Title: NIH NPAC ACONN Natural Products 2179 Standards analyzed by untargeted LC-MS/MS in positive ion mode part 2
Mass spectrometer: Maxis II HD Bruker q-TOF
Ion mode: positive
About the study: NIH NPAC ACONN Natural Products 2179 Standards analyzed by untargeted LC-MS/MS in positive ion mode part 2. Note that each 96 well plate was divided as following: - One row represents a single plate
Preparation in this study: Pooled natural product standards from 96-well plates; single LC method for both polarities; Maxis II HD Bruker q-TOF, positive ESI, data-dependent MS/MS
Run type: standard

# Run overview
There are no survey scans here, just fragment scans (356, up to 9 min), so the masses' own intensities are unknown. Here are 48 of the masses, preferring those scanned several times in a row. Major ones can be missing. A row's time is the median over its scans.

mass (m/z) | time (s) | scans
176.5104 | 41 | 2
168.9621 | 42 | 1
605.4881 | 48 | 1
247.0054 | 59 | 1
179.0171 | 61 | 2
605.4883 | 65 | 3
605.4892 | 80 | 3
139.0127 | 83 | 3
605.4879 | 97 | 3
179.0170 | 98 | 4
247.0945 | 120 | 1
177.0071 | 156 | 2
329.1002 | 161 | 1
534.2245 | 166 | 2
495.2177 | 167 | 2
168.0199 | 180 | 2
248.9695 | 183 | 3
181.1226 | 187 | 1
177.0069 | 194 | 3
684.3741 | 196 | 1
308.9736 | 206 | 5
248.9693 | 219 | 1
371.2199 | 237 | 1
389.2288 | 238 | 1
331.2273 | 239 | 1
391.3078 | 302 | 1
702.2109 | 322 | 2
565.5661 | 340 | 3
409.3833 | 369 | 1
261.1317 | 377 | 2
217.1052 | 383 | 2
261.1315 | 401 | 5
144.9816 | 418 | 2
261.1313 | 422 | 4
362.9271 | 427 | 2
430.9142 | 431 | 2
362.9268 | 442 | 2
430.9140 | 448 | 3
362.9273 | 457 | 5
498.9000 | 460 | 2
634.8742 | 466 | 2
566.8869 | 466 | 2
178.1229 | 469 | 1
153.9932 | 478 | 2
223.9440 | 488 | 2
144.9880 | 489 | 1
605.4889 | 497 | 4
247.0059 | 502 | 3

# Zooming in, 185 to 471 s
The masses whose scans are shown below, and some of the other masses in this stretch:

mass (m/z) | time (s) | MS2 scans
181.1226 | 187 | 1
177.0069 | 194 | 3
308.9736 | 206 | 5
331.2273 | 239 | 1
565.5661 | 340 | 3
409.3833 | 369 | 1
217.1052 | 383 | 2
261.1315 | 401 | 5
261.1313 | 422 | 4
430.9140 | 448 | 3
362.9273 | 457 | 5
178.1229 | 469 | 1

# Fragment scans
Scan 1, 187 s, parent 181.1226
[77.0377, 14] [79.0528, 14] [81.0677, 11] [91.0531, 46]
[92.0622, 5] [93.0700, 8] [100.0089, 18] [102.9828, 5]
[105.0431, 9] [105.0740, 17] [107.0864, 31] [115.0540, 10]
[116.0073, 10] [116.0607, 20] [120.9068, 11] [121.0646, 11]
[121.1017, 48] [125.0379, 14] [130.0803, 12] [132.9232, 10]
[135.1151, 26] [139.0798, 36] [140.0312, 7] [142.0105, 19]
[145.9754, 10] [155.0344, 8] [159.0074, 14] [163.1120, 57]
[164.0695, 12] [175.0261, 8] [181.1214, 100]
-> The ion is C11H17O2+.
Chance of each structure for C11H16O2 [M+H]+:
  0.36 Dihydroactinidiolide, CC1(C)CCCC2(C)OC(=O)C=C12
  0.05 methyl (2E)-2-(2-prop-1-en-2-ylcyclopentylidene)acetate, C=C(C)C1CCCC1=CC(=O)OC
  0.03 4,4-dimethyl-5,6,7,8-tetrahydro-1H-isochromen-3-one, CC1(C)C(=O)OCC2=C1CCCC2
  0.56 other

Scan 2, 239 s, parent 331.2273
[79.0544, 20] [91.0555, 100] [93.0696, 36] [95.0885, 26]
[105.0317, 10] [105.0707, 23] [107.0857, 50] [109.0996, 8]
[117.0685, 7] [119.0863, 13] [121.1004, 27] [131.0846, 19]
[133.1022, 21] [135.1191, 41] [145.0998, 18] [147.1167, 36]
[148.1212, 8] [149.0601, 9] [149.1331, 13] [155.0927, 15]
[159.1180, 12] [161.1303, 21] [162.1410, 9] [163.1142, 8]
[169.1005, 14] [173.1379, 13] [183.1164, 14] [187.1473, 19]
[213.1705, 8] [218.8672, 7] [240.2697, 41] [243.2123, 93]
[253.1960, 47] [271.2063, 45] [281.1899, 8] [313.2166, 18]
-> The ion is C21H31O3+. Class: Prenol lipids.
Chance of each structure for C21H32O4 [M+H-H2O]+:
  0.18 COC(=O)C1(C)CCCC2(C)C3CCC4CC3(CCC12)CC4C(=O)O
  0.82 other

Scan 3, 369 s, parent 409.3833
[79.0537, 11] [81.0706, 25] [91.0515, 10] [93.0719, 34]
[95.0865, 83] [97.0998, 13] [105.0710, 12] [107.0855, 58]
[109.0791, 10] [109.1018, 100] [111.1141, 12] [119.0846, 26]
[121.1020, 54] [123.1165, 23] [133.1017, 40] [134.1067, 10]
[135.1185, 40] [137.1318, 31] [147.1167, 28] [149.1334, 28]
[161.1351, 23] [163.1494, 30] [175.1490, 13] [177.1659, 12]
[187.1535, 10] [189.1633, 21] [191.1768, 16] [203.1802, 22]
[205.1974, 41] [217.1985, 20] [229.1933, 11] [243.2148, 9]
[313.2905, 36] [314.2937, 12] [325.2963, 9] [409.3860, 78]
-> The ion is C30H49+.

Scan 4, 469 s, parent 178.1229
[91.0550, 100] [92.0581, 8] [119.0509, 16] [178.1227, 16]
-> The ion is C11H16NO+.
Chance of each structure for C11H16NO [M]+:
  0.21 (2-formylphenyl)methyl-trimethylazanium, C[N+](C)(C)Cc1ccccc1C=O
  0.21 (4-formylphenyl)methyl-trimethylazanium, C[N+](C)(C)Cc1ccc(C=O)cc1
  0.05 trimethyl-(2-oxo-1-phenylethyl)azanium, C[N+](C)(C)C(C=O)c1ccccc1
  0.05 trimethyl(phenacyl)azanium, C[N+](C)(C)CC(=O)c1ccccc1
  0.48 other

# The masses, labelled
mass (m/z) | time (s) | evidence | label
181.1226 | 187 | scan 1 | C11H17O2+
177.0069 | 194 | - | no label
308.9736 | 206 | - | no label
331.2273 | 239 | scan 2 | C21H31O3+
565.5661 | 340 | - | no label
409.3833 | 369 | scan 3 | C30H49+
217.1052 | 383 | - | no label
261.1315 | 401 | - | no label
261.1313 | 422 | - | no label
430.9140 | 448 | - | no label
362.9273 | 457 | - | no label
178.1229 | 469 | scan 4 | C11H16NO+